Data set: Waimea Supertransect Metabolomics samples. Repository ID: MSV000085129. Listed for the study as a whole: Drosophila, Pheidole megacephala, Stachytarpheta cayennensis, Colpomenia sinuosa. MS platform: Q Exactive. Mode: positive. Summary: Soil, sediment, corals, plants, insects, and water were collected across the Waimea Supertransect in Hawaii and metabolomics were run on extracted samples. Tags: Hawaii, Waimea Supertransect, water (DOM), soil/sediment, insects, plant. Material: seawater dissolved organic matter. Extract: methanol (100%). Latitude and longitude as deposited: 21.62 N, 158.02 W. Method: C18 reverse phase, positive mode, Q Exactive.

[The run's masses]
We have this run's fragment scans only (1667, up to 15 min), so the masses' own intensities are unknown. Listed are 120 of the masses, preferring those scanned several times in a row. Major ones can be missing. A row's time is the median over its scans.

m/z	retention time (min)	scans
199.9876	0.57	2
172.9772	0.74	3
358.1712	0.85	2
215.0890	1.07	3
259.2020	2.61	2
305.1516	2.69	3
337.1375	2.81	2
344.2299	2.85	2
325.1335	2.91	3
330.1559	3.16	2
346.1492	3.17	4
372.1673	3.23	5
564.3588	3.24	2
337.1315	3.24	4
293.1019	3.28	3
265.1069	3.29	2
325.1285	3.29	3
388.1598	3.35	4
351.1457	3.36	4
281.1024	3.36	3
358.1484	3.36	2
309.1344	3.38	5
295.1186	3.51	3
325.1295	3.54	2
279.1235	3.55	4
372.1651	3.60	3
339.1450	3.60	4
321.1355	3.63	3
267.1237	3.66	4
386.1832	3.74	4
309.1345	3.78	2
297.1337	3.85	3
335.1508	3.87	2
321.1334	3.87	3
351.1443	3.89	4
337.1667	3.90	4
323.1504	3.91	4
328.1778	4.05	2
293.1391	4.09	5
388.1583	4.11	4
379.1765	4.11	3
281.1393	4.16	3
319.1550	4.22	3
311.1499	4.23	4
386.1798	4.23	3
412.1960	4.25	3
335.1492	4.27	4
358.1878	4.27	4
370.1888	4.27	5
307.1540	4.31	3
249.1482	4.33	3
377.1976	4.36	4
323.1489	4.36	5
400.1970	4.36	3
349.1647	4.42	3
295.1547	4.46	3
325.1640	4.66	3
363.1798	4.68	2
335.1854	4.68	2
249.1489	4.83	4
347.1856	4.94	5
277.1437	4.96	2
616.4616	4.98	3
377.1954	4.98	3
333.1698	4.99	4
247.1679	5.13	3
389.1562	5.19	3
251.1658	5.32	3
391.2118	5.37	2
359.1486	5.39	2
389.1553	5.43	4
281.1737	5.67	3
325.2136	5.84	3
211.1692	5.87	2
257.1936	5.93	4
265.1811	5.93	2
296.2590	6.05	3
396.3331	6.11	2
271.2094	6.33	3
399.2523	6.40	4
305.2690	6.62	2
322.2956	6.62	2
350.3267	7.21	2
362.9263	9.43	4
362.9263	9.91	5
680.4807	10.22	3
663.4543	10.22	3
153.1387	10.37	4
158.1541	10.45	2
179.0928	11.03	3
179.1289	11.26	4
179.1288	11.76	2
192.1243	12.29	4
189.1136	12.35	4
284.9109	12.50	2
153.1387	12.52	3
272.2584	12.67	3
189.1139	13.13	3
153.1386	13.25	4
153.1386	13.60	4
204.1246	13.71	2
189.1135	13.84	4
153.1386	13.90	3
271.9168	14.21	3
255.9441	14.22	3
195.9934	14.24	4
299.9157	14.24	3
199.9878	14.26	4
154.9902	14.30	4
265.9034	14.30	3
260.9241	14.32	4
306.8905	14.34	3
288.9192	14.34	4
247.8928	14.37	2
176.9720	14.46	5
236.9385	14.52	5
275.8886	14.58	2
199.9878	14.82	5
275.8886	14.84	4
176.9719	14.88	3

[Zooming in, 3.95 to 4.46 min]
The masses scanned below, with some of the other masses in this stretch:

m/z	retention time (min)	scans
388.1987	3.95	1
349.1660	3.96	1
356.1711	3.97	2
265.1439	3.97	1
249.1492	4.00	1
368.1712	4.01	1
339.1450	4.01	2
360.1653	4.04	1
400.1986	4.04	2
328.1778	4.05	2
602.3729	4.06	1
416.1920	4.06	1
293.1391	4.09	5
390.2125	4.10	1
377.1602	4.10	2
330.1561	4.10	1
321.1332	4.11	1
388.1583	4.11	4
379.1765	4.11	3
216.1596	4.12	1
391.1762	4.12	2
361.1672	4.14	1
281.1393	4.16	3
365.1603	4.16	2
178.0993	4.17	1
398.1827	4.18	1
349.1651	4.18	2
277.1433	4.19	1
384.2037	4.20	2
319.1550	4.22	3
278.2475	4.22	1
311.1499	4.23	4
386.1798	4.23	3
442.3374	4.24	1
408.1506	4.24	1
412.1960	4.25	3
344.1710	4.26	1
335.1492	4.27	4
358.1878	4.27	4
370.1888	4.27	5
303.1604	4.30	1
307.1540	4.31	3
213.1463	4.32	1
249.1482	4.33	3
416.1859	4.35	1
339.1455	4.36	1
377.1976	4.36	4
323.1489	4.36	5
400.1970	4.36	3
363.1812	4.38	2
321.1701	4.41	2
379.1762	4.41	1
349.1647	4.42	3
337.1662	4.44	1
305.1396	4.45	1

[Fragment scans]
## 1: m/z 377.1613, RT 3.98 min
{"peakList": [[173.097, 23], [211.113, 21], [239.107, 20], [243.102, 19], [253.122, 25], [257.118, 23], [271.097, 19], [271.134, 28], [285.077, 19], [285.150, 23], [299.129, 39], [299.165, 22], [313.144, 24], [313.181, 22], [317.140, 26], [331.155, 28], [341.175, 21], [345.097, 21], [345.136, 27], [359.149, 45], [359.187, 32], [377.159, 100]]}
Ion C20H25O7+, likely [M+H]+ of C20H24O7; structure open. This scan alone may not settle the call.
Peaks:
  m/z 173.097 C12H13O+
  m/z 211.113 C15H15O+
  m/z 239.107 C16H15O2+
  m/z 243.102 C15H15O3+
  m/z 253.122 C17H17O2+
  m/z 257.118 C16H17O3+
  m/z 271.097 C16H15O4+
  m/z 271.134 C17H19O3+
  m/z 285.150 C18H21O3+ (loss of C2H4O4)
  m/z 299.129 C18H19O4+ (loss of C2H6O3)
  m/z 299.165 C19H23O3+ (loss of CH2O4)
  m/z 313.144 C19H21O4+ (loss of CH2O2 + H2O)
  m/z 317.140 C18H21O5+ (loss of C2H4O2)
  m/z 331.155 C19H23O5+ (loss of CH2O2)
  m/z 345.136 C19H21O6+ (loss of CH4O)
  m/z 359.149 C20H23O6+ (loss of H2O)
  m/z 377.159 C20H25O7+ (precursor)
Ranked candidates for C20H24O7 [M+H]+:
  Ailanthone, C=C1C(O)C2(O)OCC34C(CC5C(C)=CC(=O)C(O)C5(C)C23)OC(=O)CC14, p=0.13
  not listed, p=0.87

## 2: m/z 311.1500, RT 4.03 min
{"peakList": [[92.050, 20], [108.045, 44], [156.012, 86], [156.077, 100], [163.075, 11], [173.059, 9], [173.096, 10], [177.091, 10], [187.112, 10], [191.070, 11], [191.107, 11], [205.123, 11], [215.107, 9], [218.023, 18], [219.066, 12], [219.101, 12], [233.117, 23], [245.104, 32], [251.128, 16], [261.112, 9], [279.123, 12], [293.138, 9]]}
Best ion formula, uncertain: C16H23O6+. This scan alone may not settle the call.

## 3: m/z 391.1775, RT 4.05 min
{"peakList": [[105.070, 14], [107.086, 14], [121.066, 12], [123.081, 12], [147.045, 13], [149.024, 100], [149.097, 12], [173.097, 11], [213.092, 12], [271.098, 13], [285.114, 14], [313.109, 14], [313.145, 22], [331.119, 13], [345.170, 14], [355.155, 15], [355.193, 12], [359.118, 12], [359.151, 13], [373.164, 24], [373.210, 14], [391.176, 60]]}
Best ion formula, uncertain: C21H27O7+. This scan alone may not settle the call.
Peaks:
  m/z 105.070 C8H9+
  m/z 107.086 C8H11+
  m/z 121.066 C8H9O+
  m/z 123.081 C8H11O+
  m/z 147.045 C9H7O2+
  m/z 149.024 C8H5O3+
  m/z 149.097 C10H13O+
  m/z 173.097 C12H13O+
  m/z 213.092 C14H13O2+
  m/z 271.098 C16H15O4+
  m/z 285.114 C17H17O4+
  m/z 313.109 C18H17O5+
  m/z 313.145 C19H21O4+ (loss of C2H6O3)
  m/z 331.119 C18H19O6+ (loss of C3H8O)
  m/z 345.170 C20H25O5+ (loss of CH2O2)
  m/z 355.155 C21H23O5+ (loss of 2 H2O)
  m/z 359.151 C20H23O6+ (loss of CH4O)
  m/z 373.164 C21H25O6+ (loss of H2O)
  m/z 391.176 C21H27O7+ (precursor)
Ranked candidates for C21H26O7 [M+H]+:
  Salvinorin B, COC(=O)C1CC(O)C(=O)C2C1(C)CCC1C(=O)OC(c3ccoc3)CC12C, p=0.35
  COC1=CC(O)C2CC3OC(=O)CC4C(C)=C(OC)C(=O)C(C2(C)C1=O)C34C, p=0.07
  not listed, p=0.58

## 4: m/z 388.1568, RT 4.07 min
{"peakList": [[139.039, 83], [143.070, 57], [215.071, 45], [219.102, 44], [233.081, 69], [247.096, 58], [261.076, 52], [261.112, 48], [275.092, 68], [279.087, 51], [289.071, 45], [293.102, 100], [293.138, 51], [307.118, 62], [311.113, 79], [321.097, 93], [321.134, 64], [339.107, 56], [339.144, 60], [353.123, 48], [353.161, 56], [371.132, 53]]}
Reads as metal adduct ion.

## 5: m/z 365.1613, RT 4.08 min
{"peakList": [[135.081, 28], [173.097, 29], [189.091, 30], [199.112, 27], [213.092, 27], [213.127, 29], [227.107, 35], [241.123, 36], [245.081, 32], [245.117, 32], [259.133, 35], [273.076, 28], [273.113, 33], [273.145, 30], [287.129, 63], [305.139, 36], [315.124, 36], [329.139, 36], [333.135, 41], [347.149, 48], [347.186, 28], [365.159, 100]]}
Ion C19H25O7+, likely [M+H]+ of C19H24O7; structure open.
Peaks:
  m/z 135.081 C9H11O+
  m/z 173.097 C12H13O+
  m/z 189.091 C12H13O2+
  m/z 199.112 C14H15O+
  m/z 213.092 C14H13O2+
  m/z 227.107 C15H15O2+
  m/z 241.123 C16H17O2+
  m/z 245.081 C14H13O4+
  m/z 245.117 C15H17O3+
  m/z 259.133 C16H19O3+
  m/z 273.113 C16H17O4+ (loss of C3H8O3)
  m/z 287.129 C17H19O4+ (loss of C2H6O3)
  m/z 305.139 C17H21O5+ (loss of C2H4O2)
  m/z 315.124 C18H19O5+
  m/z 329.139 C19H21O5+ (loss of 2 H2O)
  m/z 333.135 C18H21O6+ (loss of CH4O)
  m/z 347.149 C19H23O6+ (loss of H2O)
  m/z 365.159 C19H25O7+ (precursor)

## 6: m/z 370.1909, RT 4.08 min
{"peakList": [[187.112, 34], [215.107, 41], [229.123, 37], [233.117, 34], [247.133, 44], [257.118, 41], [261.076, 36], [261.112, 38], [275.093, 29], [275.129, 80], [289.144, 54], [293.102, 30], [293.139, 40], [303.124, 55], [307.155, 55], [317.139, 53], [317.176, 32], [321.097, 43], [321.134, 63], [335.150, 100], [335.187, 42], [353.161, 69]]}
Probably not a sample metabolite as such: calcium adduct ion, CaC17H32NO5+.

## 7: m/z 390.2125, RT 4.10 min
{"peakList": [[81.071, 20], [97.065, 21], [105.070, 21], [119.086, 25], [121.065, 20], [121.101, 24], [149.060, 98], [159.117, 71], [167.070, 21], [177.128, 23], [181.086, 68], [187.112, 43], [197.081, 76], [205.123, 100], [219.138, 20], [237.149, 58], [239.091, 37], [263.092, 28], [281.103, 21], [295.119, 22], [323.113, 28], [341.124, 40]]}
Fragments with one fitting formula: 159.117 C12H15+, 121.101 C9H13+, 119.086 C9H11+, 105.070 C8H9+, 97.065 C6H9O+, 81.071 C6H9+. No confident formula. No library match.

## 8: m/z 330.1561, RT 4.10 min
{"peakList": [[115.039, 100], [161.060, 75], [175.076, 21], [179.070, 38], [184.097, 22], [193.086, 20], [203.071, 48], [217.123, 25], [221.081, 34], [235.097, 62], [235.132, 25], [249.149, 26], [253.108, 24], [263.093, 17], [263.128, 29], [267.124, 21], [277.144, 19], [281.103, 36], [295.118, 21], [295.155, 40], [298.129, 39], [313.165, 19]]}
Probably not a sample metabolite as such: calcium adduct ion, CaC10H27N4O4Na+.

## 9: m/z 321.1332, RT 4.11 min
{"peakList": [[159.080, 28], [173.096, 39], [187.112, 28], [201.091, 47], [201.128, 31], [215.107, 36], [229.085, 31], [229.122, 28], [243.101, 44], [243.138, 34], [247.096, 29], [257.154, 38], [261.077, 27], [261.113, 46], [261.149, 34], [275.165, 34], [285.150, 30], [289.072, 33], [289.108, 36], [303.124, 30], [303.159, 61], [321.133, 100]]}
Ion C17H21O6+, likely [M+H]+ of C17H20O6; structure open. This scan alone may not settle the call.
Peaks:
  m/z 159.080 C11H11O+
  m/z 173.096 C12H13O+
  m/z 187.112 C13H15O+
  m/z 201.091 C13H13O2+
  m/z 201.128 C14H17O+
  m/z 215.107 C14H15O2+
  m/z 229.122 C15H17O2+ (loss of C2H4O4)
  m/z 243.138 C16H19O2+ (loss of CH2O4)
  m/z 261.077 C14H13O5+ (loss of C3H8O)
  m/z 261.113 C15H17O4+ (loss of C2H4O2)
  m/z 289.108 C16H17O5+ (loss of CH4O)
  m/z 303.124 C17H19O5+ (loss of H2O)
  m/z 321.133 C17H21O6+ (precursor)

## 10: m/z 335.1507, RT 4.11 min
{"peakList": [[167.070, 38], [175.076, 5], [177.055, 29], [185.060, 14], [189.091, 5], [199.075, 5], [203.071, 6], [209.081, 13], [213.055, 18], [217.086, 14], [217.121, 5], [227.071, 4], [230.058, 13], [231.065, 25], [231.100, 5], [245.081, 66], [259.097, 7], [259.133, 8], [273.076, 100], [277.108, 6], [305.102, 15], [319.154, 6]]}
Probably not a sample metabolite as such: calcium adduct ion, CaC15H28O4Na+.

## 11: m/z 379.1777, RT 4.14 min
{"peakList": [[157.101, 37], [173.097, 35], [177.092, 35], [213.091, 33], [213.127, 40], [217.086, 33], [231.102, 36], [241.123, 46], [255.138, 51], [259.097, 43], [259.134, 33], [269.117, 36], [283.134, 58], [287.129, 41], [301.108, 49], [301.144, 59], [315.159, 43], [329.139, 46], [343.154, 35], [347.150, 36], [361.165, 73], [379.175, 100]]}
Ion C20H27O7+, likely [M+H]+ of C20H26O7; structure open.
Peaks:
  m/z 157.101 C12H13+
  m/z 173.097 C12H13O+
  m/z 177.092 C11H13O2+
  m/z 213.091 C14H13O2+
  m/z 217.086 C13H13O3+
  m/z 231.102 C14H15O3+
  m/z 241.123 C16H17O2+
  m/z 255.138 C17H19O2+
  m/z 259.097 C15H15O4+
  m/z 259.134 C16H19O3+
  m/z 269.117 C17H17O3+
  m/z 283.134 C18H19O3+
  m/z 287.129 C17H19O4+ (loss of C3H8O3)
  m/z 301.108 C17H17O5+
  m/z 301.144 C18H21O4+ (loss of C2H6O3)
  m/z 315.159 C19H23O4+ (loss of CH2O2 + H2O)
  m/z 329.139 C19H21O5+
  m/z 343.154 C20H23O5+ (loss of 2 H2O)
  m/z 347.150 C19H23O6+ (loss of CH4O)
  m/z 361.165 C20H25O6+ (loss of H2O)
  m/z 379.175 C20H27O7+ (precursor)

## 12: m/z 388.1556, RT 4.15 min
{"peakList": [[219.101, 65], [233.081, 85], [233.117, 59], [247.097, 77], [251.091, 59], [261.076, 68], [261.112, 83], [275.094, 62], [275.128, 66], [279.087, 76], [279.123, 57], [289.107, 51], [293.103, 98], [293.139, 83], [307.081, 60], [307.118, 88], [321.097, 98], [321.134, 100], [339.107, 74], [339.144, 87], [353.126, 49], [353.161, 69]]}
Reads as metal adduct ion.

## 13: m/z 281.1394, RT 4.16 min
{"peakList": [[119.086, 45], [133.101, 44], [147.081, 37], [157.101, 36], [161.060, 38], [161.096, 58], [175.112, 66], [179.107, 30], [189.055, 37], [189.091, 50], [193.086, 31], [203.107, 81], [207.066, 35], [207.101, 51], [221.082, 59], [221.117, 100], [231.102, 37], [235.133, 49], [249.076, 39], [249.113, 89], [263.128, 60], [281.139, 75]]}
Best ion formula, uncertain: C15H21O5+.
Peaks:
  m/z 119.086 C9H11+
  m/z 133.101 C10H13+
  m/z 147.081 C10H11O+
  m/z 157.101 C12H13+
  m/z 161.060 C10H9O2+
  m/z 161.096 C11H13O+
  m/z 175.112 C12H15O+
  m/z 179.107 C11H15O2+
  m/z 189.091 C12H13O2+ (loss of C3H8O3)
  m/z 193.086 C11H13O3+ (loss of C4H8O2)
  m/z 203.107 C13H15O2+ (loss of C2H6O3)
  m/z 207.066 C11H11O4+ (loss of C4H10O)
  m/z 207.101 C12H15O3+ (loss of C3H6O2)
  m/z 221.082 C12H13O4+ (loss of C3H8O)
  m/z 221.117 C13H17O3+ (loss of C2H4O2)
  m/z 231.102 C14H15O3+
  m/z 235.133 C14H19O3+ (loss of CH2O2)
  m/z 249.113 C14H17O4+ (loss of CH4O)
  m/z 263.128 C15H19O4+ (loss of H2O)
  m/z 281.139 C15H21O5+ (precursor)

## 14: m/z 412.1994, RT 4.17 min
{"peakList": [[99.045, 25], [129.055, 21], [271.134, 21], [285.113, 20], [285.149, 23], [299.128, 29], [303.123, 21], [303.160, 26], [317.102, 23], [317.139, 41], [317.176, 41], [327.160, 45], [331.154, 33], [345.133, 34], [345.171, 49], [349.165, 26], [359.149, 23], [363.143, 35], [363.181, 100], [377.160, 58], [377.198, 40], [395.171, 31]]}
Ion C20H30NO8+, likely [M+NH4]+ of C20H26O8; structure open.
Peaks:
  m/z 99.045 C5H7O2+
  m/z 129.055 C6H9O3+
  m/z 271.134 C17H19O3+
  m/z 285.113 C17H17O4+
  m/z 285.149 C18H21O3+
  m/z 299.128 C18H19O4+
  m/z 303.123 C17H19O5+
  m/z 303.160 C18H23O4+
  m/z 317.102 C17H17O6+
  m/z 317.139 C18H21O5+
  m/z 317.176 C19H25O4+ (loss of CH5NO4)
  m/z 331.154 C19H23O5+
  m/z 345.133 C19H21O6+
  m/z 349.165 C19H25O6+ (loss of CH5NO2)
  m/z 359.149 C20H23O6+ (loss of 2 H2O + NH3)
  m/z 377.160 C20H25O7+ (loss of H2O + NH3)
  m/z 395.171 C20H27O8+ (loss of NH3)

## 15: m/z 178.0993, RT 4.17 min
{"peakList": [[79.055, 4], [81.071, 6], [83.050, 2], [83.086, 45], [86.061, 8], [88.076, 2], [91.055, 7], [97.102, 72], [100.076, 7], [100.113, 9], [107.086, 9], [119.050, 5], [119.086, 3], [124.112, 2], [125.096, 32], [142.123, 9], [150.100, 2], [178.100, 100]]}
[M+H]+ of C8H16ClNO; best candidate, uncertain: 8-chlorooctanamide, NC(=O)CCCCCCCCl. Likely class: Fatty Acyls.
Peaks:
  m/z 79.055 C6H7+
  m/z 81.071 C6H9+
  m/z 83.086 C6H11+ (loss of C2H6ClNO)
  m/z 86.061 C4H8NO+ (loss of C4H9Cl)
  m/z 97.102 C7H13+ (loss of CH4ClNO)
  m/z 100.076 C5H10NO+ (loss of C3H7Cl)
  m/z 100.113 C6H14N+ (loss of C2H3ClO)
  m/z 142.123 C8H16NO+ (loss of HCl)
  m/z 178.100 C8H17ClNO+ (precursor)
Ranked candidates for C8H16ClNO [M+H]+:
  8-chlorooctanamide, NC(=O)CCCCCCCCl, p=0.64
  not listed, p=0.36

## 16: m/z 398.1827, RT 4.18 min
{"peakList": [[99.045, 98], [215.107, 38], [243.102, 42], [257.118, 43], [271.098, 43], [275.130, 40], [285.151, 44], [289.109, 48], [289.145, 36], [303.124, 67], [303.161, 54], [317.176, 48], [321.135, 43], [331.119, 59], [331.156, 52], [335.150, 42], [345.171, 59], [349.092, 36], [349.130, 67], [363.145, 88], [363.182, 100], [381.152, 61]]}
Ion C19H28NO8+, likely [M+NH4]+ of C19H24O8; structure open.
Peaks:
  m/z 99.045 C5H7O2+
  m/z 215.107 C14H15O2+
  m/z 257.118 C16H17O3+
  m/z 271.098 C16H15O4+
  m/z 275.130 C16H19O4+
  m/z 285.151 C18H21O3+
  m/z 289.109 C16H17O5+
  m/z 289.145 C17H21O4+
  m/z 303.124 C17H19O5+
  m/z 303.161 C18H23O4+ (loss of CH5NO4)
  m/z 321.135 C17H21O6+ (loss of C2H7NO2)
  m/z 331.119 C18H19O6+
  m/z 335.150 C18H23O6+ (loss of CH5NO2)
  m/z 349.130 C18H21O7+
  m/z 363.145 C19H23O7+ (loss of H2O + NH3)

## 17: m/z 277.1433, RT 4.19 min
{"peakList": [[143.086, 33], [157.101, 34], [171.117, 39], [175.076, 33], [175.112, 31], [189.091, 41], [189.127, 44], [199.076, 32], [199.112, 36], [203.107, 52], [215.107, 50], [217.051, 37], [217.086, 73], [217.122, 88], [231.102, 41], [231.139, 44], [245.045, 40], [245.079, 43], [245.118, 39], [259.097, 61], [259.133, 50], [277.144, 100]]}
Ion formula C16H21O4+; adduct and structure open.
Peaks:
  m/z 143.086 C11H11+
  m/z 157.101 C12H13+
  m/z 171.117 C13H15+
  m/z 175.076 C11H11O2+
  m/z 175.112 C12H15O+
  m/z 189.091 C12H13O2+ (loss of C4H8O2)
  m/z 189.127 C13H17O+ (loss of C3H4O3)
  m/z 199.076 C13H11O2+
  m/z 199.112 C14H15O+ (loss of C2H6O3)
  m/z 203.107 C13H15O2+ (loss of C3H6O2)
  m/z 215.107 C14H15O2+ (loss of C2H6O2)
  m/z 217.086 C13H13O3+ (loss of C3H8O)
  m/z 231.102 C14H15O3+ (loss of C2H6O)
  m/z 231.139 C15H19O2+ (loss of CH2O2)
  m/z 245.118 C15H17O3+ (loss of CH4O)
  m/z 259.133 C16H19O3+ (loss of H2O)
  m/z 277.144 C16H21O4+ (precursor)

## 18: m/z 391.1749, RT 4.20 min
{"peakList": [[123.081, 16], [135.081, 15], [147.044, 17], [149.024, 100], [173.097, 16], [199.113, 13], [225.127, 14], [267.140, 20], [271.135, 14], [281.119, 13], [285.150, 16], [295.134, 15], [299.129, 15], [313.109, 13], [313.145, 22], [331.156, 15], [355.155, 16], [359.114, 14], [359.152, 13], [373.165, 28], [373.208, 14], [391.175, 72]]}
Ion C21H27O7+, likely [M+H]+ of C21H26O7; structure open. Likely class: Prenol lipids.
Peaks:
  m/z 123.081 C8H11O+
  m/z 135.081 C9H11O+
  m/z 147.044 C9H7O2+
  m/z 149.024 C8H5O3+
  m/z 173.097 C12H13O+
  m/z 199.113 C14H15O+
  m/z 225.127 C16H17O+
  m/z 267.140 C18H19O2+
  m/z 271.135 C17H19O3+
  m/z 281.119 C18H17O3+
  m/z 285.150 C18H21O3+
  m/z 295.134 C19H19O3+
  m/z 299.129 C18H19O4+ (loss of C3H8O3)
  m/z 313.109 C18H17O5+
  m/z 313.145 C19H21O4+ (loss of C2H6O3)
  m/z 331.156 C19H23O5+ (loss of C2H4O2)
  m/z 355.155 C21H23O5+ (loss of 2 H2O)
  m/z 373.165 C21H25O6+ (loss of H2O)
  m/z 391.175 C21H27O7+ (precursor)
Ranked candidates for C21H26O7 [M+H]+:
  Salvinorin B, COC(=O)C1CC(O)C(=O)C2C1(C)CCC1C(=O)OC(c3ccoc3)CC12C, p=0.50
  COC1=CC(O)C2CC3OC(=O)CC4C(C)=C(OC)C(=O)C(C2(C)C1=O)C34C, p=0.13
  COC1=CCC2CC3OC(=O)CC4(O)C(C)=C(OC)C(=O)C(C2(C)C1=O)C34C (in silico), p=0.03
  not listed, p=0.34

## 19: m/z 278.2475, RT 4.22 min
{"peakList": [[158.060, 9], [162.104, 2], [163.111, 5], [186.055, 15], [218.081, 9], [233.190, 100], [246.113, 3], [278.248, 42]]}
Ion formula C18H32NO+; adduct and structure open. This scan alone may not settle the call.
Peaks:
  m/z 163.111 C11H15O+
  m/z 233.190 C16H25O+ (loss of C2H7N)
  m/z 278.248 C18H32NO+ (precursor)

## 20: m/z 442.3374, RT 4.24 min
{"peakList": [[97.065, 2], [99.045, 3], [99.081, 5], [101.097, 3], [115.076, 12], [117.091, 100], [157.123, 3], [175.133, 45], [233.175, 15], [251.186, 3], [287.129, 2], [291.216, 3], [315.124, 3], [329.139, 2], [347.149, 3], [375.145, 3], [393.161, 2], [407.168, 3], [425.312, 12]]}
Likely PPG (7), CC(O)COC(C)COC(C)COC(C)COC(C)COC(C)COC(C)CO or a close isomer (C21H44O8, [M+NH4]+). Likely class: Organooxygen compounds.
Peaks:
  m/z 99.081 C6H11O+
  m/z 115.076 C6H11O2+
  m/z 117.091 C6H13O2+
  m/z 175.133 C9H19O3+
  m/z 233.175 C12H25O4+
  m/z 425.312 C21H45O8+ (loss of NH3)
Ranked candidates for C21H44O8 [M+NH4]+:
  PPG (7), CC(O)COC(C)COC(C)COC(C)COC(C)COC(C)COC(C)CO, p=0.10
  not listed, p=0.90

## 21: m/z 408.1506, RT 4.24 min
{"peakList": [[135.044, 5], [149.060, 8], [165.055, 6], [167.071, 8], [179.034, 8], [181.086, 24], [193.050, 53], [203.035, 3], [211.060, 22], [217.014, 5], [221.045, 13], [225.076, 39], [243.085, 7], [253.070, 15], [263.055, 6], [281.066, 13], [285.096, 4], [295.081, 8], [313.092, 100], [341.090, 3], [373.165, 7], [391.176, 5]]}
Best ion formula, uncertain: C16H26NO11+.
Peaks:
  m/z 135.044 C8H7O2+
  m/z 149.060 C9H9O2+
  m/z 165.055 C9H9O3+
  m/z 167.071 C9H11O3+
  m/z 179.034 C9H7O4+
  m/z 181.086 C10H13O3+
  m/z 193.050 C10H9O4+
  m/z 211.060 C10H11O5+
  m/z 221.045 C11H9O5+
  m/z 225.076 C11H13O5+
  m/z 263.055 C13H11O6+
  m/z 281.066 C13H13O7+
  m/z 295.081 C14H15O7+
  m/z 313.092 C14H17O8+

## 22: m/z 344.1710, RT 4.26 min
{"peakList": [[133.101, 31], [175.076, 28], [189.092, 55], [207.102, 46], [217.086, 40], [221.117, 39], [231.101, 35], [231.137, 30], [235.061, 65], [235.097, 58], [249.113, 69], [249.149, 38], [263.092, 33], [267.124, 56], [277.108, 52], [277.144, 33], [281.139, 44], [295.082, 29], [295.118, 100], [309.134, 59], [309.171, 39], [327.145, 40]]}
Probably not a sample metabolite as such: calcium adduct ion, CaC13H31NO5Na+.

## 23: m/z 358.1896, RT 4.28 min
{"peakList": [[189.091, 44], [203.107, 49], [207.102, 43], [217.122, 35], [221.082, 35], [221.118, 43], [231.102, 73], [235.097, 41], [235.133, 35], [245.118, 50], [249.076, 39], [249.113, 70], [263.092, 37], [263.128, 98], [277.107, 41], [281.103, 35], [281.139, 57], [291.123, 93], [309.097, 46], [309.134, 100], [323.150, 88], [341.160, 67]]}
Probably not a sample metabolite as such: calcium adduct ion, CaC16H32NO5+.

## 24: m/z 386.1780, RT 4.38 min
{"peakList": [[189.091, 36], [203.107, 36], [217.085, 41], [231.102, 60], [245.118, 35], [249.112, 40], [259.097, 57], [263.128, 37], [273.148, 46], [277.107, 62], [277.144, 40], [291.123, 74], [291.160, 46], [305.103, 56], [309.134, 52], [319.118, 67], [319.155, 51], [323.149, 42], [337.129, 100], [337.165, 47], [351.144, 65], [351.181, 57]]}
No confident formula. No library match.

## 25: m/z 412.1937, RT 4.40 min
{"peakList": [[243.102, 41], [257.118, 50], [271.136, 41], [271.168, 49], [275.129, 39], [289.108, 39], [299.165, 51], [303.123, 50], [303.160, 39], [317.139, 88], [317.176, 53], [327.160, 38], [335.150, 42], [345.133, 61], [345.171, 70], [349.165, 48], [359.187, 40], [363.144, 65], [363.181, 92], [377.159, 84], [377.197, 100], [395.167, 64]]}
Ion C20H30NO8+, likely [M+NH4]+ of C20H26O8; structure open.
Peaks:
  m/z 275.129 C16H19O4+
  m/z 299.165 C19H23O3+
  m/z 303.123 C17H19O5+
  m/z 303.160 C18H23O4+
  m/z 317.139 C18H21O5+
  m/z 317.176 C19H25O4+ (loss of CH5NO4)
  m/z 335.150 C18H23O6+ (loss of C2H7NO2)
  m/z 345.133 C19H21O6+
  m/z 349.165 C19H25O6+ (loss of CH5NO2)
  m/z 363.144 C19H23O7+
  m/z 377.159 C20H25O7+ (loss of H2O + NH3)

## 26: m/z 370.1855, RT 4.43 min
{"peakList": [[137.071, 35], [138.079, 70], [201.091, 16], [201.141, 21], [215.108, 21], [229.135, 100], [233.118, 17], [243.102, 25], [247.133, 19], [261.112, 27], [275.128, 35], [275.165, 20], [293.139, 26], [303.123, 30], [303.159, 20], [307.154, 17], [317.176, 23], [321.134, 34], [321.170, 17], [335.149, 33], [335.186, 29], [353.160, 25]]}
Best ion formula, uncertain: C18H28NO7+.
Peaks:
  m/z 201.091 C13H13O2+
  m/z 233.118 C14H17O3+
  m/z 243.102 C15H15O3+
  m/z 247.133 C15H19O3+
  m/z 261.112 C15H17O4+
  m/z 275.128 C16H19O4+
  m/z 275.165 C17H23O3+ (loss of CH5NO4)
  m/z 293.139 C16H21O5+ (loss of C2H7NO2)
  m/z 303.123 C17H19O5+
  m/z 307.154 C17H23O5+ (loss of CH5NO2)
  m/z 321.134 C17H21O6+
  m/z 335.149 C18H23O6+ (loss of H2O + NH3)
  m/z 353.160 C18H25O7+ (loss of NH3)

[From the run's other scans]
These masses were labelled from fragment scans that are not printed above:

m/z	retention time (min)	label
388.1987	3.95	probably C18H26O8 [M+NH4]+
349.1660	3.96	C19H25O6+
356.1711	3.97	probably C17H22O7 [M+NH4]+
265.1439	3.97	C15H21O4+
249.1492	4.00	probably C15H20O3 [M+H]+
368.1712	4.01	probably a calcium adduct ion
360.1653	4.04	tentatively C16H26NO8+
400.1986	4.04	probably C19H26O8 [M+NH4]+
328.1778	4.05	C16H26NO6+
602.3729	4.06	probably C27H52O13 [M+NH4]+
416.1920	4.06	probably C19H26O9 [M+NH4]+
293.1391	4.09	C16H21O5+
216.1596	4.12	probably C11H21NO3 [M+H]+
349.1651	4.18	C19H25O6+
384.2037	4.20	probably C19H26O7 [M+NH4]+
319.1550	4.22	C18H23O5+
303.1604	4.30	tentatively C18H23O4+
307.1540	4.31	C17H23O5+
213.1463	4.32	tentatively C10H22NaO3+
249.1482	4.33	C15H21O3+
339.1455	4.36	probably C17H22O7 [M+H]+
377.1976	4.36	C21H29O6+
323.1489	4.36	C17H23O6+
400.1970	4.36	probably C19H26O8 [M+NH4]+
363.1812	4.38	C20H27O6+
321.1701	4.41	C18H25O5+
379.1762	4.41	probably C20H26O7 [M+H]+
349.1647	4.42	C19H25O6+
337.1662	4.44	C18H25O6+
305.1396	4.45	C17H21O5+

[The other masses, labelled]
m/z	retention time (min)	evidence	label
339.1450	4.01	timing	probably [M+H]+ of the molecule that gives 356.1711 (C17H22O7)
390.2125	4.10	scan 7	unassigned
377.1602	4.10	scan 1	probably C20H24O7 [M+H]+
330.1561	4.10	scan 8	probably a calcium adduct ion
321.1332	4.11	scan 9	probably C17H20O6 [M+H]+
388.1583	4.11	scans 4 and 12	probably a metal adduct ion
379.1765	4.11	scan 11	probably C20H26O7 [M+H]+
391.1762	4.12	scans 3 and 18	probably C21H26O7 [M+H]+
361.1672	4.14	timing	probably [M+H-H2O]+ of the molecule that gives 379.1765 (C20H26O7)
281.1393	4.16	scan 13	tentatively C15H21O5+
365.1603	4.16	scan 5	probably C19H24O7 [M+H]+
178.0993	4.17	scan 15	tentatively 8-chlorooctanamide, C8H16ClNO [M+H]+
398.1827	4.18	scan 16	probably C19H24O8 [M+NH4]+
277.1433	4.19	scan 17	C16H21O4+
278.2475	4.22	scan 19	probably C18H32NO+
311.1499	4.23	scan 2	tentatively C16H23O6+
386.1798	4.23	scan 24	unassigned
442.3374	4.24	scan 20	likely PPG (7) or an isomer, C21H44O8 [M+NH4]+, usually a lab contaminant
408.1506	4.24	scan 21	tentatively C16H26NO11+
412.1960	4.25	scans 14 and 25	probably C20H26O8 [M+NH4]+
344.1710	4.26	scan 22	probably a calcium adduct ion
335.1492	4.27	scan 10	probably a calcium adduct ion
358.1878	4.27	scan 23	probably a calcium adduct ion
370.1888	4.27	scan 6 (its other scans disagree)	probably a calcium adduct ion
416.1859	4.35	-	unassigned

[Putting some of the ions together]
- At 3.97 min, 2 masses probably come from one molecule, C17H22O7: 356.1711 [M+NH4]+ and 339.1450 [M+H]+.
- At 4.11 min, 2 masses probably come from one molecule, C20H26O7: 379.1765 [M+H]+ and 361.1672 [M+H-H2O]+.